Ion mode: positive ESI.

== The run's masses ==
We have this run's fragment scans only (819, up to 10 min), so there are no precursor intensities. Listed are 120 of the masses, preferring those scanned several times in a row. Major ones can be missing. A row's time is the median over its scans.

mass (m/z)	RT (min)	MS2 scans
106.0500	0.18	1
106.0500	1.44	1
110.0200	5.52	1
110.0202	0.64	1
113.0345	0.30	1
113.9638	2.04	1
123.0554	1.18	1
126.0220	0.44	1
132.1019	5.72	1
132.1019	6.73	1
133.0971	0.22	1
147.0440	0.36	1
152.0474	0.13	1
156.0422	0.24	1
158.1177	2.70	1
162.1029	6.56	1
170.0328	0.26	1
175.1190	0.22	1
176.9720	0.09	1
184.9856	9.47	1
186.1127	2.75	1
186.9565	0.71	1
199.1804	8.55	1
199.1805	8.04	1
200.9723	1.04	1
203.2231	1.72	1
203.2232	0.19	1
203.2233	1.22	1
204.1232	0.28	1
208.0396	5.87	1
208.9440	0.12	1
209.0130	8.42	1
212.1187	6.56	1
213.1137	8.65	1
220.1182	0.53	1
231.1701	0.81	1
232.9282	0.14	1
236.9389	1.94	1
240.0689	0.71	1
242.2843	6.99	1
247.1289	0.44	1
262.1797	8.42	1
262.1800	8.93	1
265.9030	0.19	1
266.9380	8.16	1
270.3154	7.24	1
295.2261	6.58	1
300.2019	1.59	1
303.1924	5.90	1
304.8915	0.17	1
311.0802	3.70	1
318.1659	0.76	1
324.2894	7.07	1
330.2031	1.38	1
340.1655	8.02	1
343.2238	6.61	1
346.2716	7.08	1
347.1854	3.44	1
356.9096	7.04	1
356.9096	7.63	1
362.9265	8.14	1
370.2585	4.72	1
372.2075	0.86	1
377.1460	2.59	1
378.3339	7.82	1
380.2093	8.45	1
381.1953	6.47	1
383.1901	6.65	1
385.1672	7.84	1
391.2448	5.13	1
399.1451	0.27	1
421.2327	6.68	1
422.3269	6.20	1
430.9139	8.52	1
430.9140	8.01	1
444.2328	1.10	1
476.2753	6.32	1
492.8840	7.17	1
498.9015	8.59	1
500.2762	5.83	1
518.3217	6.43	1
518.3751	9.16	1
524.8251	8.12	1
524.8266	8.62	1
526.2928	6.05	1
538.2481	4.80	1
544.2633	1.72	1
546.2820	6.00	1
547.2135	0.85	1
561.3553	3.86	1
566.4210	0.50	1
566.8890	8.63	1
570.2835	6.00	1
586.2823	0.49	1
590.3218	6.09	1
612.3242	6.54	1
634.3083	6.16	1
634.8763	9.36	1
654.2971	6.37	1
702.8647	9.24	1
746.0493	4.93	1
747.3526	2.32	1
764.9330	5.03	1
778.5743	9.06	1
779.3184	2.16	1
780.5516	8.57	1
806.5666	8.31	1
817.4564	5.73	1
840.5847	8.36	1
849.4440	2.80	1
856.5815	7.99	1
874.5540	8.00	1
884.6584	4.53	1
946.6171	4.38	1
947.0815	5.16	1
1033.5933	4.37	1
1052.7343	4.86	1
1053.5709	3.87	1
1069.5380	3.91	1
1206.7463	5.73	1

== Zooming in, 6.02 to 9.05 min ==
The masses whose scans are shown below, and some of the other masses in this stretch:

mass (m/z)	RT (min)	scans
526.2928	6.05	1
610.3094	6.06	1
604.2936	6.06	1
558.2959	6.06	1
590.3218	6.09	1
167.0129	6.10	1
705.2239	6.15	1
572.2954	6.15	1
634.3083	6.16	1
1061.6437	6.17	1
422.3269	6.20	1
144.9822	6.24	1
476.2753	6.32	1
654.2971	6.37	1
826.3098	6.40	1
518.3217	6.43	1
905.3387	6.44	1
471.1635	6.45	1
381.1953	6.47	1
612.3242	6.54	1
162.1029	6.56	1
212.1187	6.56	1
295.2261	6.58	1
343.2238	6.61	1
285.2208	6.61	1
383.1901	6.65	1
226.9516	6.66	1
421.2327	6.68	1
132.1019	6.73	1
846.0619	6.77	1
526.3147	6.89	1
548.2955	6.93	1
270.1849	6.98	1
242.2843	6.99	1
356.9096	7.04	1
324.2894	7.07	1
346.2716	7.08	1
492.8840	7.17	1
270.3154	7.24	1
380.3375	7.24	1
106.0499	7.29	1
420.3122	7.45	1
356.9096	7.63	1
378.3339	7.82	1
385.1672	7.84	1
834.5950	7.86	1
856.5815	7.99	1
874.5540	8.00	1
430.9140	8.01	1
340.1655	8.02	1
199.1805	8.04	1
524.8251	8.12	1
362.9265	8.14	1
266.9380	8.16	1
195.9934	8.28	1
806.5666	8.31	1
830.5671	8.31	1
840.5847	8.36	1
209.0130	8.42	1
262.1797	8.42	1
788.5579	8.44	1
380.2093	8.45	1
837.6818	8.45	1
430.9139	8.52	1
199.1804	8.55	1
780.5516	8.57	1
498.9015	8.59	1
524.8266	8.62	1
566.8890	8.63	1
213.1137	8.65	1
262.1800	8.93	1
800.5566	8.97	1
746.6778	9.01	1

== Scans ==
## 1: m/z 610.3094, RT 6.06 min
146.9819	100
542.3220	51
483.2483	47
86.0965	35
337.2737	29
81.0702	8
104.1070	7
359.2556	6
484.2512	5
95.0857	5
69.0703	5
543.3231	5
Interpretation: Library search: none. No formula scored well. Low-mass fragments fit 104.1070 C5H14NO+, 95.0857 C7H11+, 86.0965 C5H12N+, 81.0702 C6H9+. Often a marker: 86.0965 (leucine or isoleucine immonium); isomers are possible.

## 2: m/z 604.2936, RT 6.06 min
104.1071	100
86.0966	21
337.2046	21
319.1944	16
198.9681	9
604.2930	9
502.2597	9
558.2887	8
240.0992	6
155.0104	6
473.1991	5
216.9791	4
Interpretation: Tentative composition C28H46NO13+. This spectrum alone may not be enough to confirm it. Confidence 0.58.

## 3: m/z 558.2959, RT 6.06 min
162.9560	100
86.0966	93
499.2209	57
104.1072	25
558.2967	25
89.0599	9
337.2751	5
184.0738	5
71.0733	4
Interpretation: Assigned ions: 499.2209 C23H41KO7P+, 162.9560 C2H5KO4P+, 104.1072 C5H14NO+, 86.0966 C5H12N+. C26H50KNO7P+; most likely C26H50NO7P as [M+K]+. No structure assigned. Confidence 0.74.

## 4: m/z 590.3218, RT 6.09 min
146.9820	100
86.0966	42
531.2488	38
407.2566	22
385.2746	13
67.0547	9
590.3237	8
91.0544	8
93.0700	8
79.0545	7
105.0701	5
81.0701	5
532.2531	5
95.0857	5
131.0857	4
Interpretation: Tentatively the lipid LPC 22:6 (C30H50NO7P, [M+Na]+). Confidence 0.60.

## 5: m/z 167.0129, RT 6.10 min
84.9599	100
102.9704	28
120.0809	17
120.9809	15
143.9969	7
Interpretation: Probably not a sample metabolite as such: calcium adduct ion, CaC5H7N2O2+. Confidence 0.86.

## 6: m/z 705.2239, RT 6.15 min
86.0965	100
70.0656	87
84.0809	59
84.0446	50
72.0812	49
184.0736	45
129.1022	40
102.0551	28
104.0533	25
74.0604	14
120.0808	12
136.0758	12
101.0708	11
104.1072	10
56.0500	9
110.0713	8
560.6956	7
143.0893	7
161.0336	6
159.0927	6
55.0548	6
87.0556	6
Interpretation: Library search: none. Ranked ion formulas (unconfirmed): C39H32F3N6O2S+, score 0.68. Top candidate: [M+H]+ of C39H31F3N6O2S. Under C39H32F3N6O2S+: assigned product ions: 86.0965 C5H12N+, 70.0656 C4H8N+.

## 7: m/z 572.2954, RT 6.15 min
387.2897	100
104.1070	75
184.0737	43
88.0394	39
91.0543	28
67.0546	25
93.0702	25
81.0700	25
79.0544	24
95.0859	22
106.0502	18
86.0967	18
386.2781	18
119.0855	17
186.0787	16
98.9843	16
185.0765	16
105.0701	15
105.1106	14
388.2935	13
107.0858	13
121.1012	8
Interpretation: Assigned ions: 387.2897 C25H39O3+, 184.0737 C5H15NO4P+, 104.1070 C5H14NO+, 88.0394 C3H6NO2+. Tentatively the lipid LPS 22:5 (C28H46NO9P, [M+H]+). Confidence 0.64.

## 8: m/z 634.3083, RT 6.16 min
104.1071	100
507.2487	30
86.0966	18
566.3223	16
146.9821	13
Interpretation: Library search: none. No formula scored well. Low-mass fragments fit 104.1071 C5H14NO+, 86.0966 C5H12N+. Often a marker: 104.1071 (choline); isomers are possible.

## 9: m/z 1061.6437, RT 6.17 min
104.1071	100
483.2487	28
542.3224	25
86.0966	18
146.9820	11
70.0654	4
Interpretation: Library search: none. No formula scored well. Low-mass fragments fit 104.1071 C5H14NO+, 86.0966 C5H12N+. Often a marker: 104.1071 (choline), 86.0966 (leucine or isoleucine immonium); isomers are possible.

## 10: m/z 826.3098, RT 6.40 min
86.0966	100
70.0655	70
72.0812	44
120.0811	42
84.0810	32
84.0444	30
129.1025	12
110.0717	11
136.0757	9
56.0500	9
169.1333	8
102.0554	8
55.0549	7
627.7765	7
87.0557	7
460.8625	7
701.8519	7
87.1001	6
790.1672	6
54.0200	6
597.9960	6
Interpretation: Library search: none. No formula scored well. Low-mass fragments fit 120.0811 C8H10N+, 86.0966 C5H12N+, 84.0810 C5H10N+, 72.0812 C4H10N+, 70.0655 C4H8N+. Often a marker: 120.0811 (phenylalanine immonium), 86.0966 (leucine or isoleucine immonium), 84.0810 (lysine or pipecolate immonium); isomers are possible.

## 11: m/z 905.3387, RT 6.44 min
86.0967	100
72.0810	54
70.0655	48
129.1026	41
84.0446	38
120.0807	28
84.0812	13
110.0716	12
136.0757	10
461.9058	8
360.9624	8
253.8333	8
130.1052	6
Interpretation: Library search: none. No formula scored well. Low-mass fragments fit 129.1026 C6H13N2O+, 86.0967 C5H12N+, 84.0446 C4H6NO+, 72.0810 C4H10N+, 70.0655 C4H8N+. Often a marker: 86.0967 (leucine or isoleucine immonium), 84.0446 (glutamate or glutamine fragment), 70.0655 (proline immonium); isomers are possible.

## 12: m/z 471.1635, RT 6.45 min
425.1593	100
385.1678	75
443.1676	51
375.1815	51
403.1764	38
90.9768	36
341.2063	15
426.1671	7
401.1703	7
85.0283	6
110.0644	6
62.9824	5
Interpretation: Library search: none. Ranked ion formulas (unconfirmed): C24H24N4NaO5+, score 0.18. Mass differences fit CO to 443.1676, CH2O2 to 425.1593. Low-mass fragments fit 85.0283 C4H5O2+.

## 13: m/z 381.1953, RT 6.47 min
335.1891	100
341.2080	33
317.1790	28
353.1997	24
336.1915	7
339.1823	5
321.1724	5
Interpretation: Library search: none. No formula scored well. Mass differences fit CO to 353.1997, CH2O2 to 335.1891, CH2O2 + H2O to 317.1790.

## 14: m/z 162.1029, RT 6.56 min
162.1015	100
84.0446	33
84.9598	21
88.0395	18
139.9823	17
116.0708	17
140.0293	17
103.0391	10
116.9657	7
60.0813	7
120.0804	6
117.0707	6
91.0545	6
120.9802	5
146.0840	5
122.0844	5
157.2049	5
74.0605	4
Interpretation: The ion is C9H12N3+. This scan alone may not settle the call.

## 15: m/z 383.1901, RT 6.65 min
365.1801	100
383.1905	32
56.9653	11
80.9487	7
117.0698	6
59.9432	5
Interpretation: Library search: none. Ranked ion formulas (unconfirmed): C16H31O10+, score 0.63. Top candidate: [M+H]+ of C16H30O10. Mass differences fit H2O to 365.1801. Low-mass fragments fit 117.0698 C9H9+.

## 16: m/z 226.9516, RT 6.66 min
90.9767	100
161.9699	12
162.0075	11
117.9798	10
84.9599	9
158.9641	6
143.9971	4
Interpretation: Likely salt cluster ion. Confidence 0.80.

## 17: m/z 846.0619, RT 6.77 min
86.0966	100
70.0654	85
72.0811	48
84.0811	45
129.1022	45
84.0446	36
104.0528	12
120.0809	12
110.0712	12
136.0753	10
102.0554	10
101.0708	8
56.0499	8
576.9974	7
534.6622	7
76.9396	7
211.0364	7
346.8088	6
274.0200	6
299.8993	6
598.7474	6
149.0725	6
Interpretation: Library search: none. No formula scored well. Low-mass fragments fit 86.0966 C5H12N+, 84.0811 C5H10N+, 84.0446 C4H6NO+, 72.0811 C4H10N+, 70.0654 C4H8N+. Often a marker: 86.0966 (leucine or isoleucine immonium), 84.0811 (lysine or pipecolate immonium), 84.0446 (glutamate or glutamine fragment); isomers are possible.

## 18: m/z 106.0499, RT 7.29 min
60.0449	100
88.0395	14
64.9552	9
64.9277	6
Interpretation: Tentatively SERINE, NC(CO)C(=O)O or a related isomer (C3H7NO3, [M+H]+). Confidence 0.64. Likely class: Carboxylic acids and derivatives.
Ranked candidates for C3H7NO3 [M+H]+: 41% SERINE, NC(CO)C(=O)O; 59% none of these

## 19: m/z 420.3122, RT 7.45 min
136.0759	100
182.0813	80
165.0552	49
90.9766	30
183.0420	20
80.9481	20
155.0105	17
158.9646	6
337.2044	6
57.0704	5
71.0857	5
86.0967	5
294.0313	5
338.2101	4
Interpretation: Peaks explained: 182.0813 C9H12NO3+, 165.0552 C9H9O3+, 136.0759 C8H10NO+, 57.0704 C4H9+. Likely Tyr-C16:0, CCCCCCCCCCCCCCCC(=O)NC(Cc1ccc(O)cc1)C(=O)O or a close isomer (C25H41NO4, [M+H]+). Confidence 0.78. Likely class: Carboxylic acids and derivatives.

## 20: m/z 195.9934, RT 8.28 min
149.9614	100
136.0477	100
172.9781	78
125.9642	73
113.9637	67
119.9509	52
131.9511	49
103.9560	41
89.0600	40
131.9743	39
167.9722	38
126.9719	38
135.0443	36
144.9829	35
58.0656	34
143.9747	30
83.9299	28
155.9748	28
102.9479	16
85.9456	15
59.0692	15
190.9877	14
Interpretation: Likely inorganic or metal-containing ion. Confidence 0.80.

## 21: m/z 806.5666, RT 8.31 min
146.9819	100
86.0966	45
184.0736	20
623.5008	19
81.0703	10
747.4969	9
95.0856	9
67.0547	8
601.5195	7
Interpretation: C44H82NNaO8P+; most likely C44H82NO8P as [M+Na]+. No structure assigned. Confidence 0.83. Likely class: Glycerophospholipids.

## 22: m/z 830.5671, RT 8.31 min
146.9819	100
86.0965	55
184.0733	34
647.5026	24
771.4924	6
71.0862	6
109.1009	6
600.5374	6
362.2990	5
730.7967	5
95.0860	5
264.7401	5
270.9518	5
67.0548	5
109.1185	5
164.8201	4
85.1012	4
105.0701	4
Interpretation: C46H82NNaO8P+; most likely C46H82NO8P as [M+Na]+. No structure assigned. Confidence 0.88. Likely class: Glycerophospholipids.

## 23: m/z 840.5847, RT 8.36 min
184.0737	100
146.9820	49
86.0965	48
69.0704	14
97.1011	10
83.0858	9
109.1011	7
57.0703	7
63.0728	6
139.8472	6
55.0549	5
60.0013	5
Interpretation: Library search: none. No formula scored well. Low-mass fragments fit 109.1011 C8H13+, 97.1011 C7H13+, 86.0965 C5H12N+, 83.0858 C6H11+, 69.0704 C5H9+.

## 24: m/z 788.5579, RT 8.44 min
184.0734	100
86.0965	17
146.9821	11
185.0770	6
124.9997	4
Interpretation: Tentative composition C44H80NNaO7P+. Confidence 0.89. Likely class: Glycerophospholipids.

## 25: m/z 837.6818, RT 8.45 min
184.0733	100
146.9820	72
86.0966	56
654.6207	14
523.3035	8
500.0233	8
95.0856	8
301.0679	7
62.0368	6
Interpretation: Tentative composition C47H95N2NaO6P+. Confidence 0.65.

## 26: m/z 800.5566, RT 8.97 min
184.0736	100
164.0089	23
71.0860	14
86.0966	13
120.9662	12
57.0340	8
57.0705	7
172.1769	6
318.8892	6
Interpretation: Tentative composition C45H80NNaO7P+. Confidence 0.88. Likely class: Glycerophospholipids. Another ion of the same compound would help confirm this.

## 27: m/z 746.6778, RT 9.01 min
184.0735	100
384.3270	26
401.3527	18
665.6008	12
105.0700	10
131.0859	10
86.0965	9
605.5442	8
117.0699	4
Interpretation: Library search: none. No formula scored well. Low-mass fragments fit 131.0859 C10H11+, 105.0700 C8H9+, 86.0965 C5H12N+.

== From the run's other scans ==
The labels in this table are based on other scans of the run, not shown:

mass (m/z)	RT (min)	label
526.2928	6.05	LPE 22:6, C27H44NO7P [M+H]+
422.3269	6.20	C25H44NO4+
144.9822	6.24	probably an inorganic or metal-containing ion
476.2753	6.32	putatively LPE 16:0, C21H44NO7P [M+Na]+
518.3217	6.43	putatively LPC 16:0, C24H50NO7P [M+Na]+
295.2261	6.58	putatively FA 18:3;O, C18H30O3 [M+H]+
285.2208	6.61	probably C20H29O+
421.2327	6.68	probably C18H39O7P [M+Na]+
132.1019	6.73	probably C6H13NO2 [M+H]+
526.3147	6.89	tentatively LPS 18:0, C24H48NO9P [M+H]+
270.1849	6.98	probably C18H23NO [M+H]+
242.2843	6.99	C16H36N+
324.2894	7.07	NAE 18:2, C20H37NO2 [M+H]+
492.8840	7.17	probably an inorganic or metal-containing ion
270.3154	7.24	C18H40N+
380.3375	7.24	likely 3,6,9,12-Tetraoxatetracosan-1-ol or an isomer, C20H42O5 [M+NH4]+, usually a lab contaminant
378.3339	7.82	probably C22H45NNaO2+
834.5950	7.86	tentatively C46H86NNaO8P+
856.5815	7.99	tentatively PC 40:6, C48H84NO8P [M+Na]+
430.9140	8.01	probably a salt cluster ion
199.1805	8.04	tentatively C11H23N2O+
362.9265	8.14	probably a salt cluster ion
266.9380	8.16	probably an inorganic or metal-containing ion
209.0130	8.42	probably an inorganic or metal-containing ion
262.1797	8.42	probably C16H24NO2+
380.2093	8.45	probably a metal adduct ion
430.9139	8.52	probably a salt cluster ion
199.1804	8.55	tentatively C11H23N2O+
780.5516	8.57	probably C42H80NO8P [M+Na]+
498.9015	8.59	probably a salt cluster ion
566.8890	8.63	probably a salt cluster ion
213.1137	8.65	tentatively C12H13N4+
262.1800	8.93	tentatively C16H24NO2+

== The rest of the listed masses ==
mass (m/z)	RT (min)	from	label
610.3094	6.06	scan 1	not assigned
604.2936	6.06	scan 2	tentatively C28H46NO13+
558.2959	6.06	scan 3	probably C26H50NO7P [M+K]+
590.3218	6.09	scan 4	tentatively LPC 22:6, C30H50NO7P [M+Na]+
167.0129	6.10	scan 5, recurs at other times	probably a calcium adduct ion (perhaps background, or a peak's tail)
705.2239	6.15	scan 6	not assigned
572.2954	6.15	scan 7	tentatively LPS 22:5, C28H46NO9P [M+H]+
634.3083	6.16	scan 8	not assigned
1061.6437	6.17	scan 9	not assigned
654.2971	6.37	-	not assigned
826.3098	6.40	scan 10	not assigned
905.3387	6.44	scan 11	not assigned
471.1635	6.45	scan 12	not assigned
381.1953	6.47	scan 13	not assigned
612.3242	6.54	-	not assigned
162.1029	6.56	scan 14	probably C9H12N3+
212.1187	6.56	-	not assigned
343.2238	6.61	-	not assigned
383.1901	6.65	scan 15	not assigned
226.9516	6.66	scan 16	probably a salt cluster ion
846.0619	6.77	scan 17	not assigned
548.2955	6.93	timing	probably [M+Na]+ of the molecule that gives 526.3147 (tentatively LPS 18:0)
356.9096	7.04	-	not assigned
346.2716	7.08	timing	probably [M+Na]+ of the molecule that gives 324.2894 (NAE 18:2)
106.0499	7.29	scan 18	tentatively SERINE or an isomer, C3H7NO3 [M+H]+
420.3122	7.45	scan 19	likely Tyr-C16:0 or an isomer, C25H41NO4 [M+H]+
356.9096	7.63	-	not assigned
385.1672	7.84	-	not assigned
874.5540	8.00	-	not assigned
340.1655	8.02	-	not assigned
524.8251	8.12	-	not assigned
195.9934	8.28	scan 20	probably an inorganic or metal-containing ion
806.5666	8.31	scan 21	probably C44H82NO8P [M+Na]+
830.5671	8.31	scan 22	probably C46H82NO8P [M+Na]+
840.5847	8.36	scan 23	not assigned
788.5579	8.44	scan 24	tentatively C44H80NNaO7P+
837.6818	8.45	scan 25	tentatively C47H95N2NaO6P+
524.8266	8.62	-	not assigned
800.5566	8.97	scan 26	tentatively C45H80NNaO7P+
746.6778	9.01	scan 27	not assigned

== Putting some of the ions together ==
- At 6.89 min, 2 masses probably come from one molecule, tentatively LPS 18:0 (C24H48NO9P): 526.3147 [M+H]+ and 548.2955 [M+Na]+.
- At 7.07 min, 2 masses probably come from one molecule, NAE 18:2 (C20H37NO2): 324.2894 [M+H]+ and 346.2716 [M+Na]+.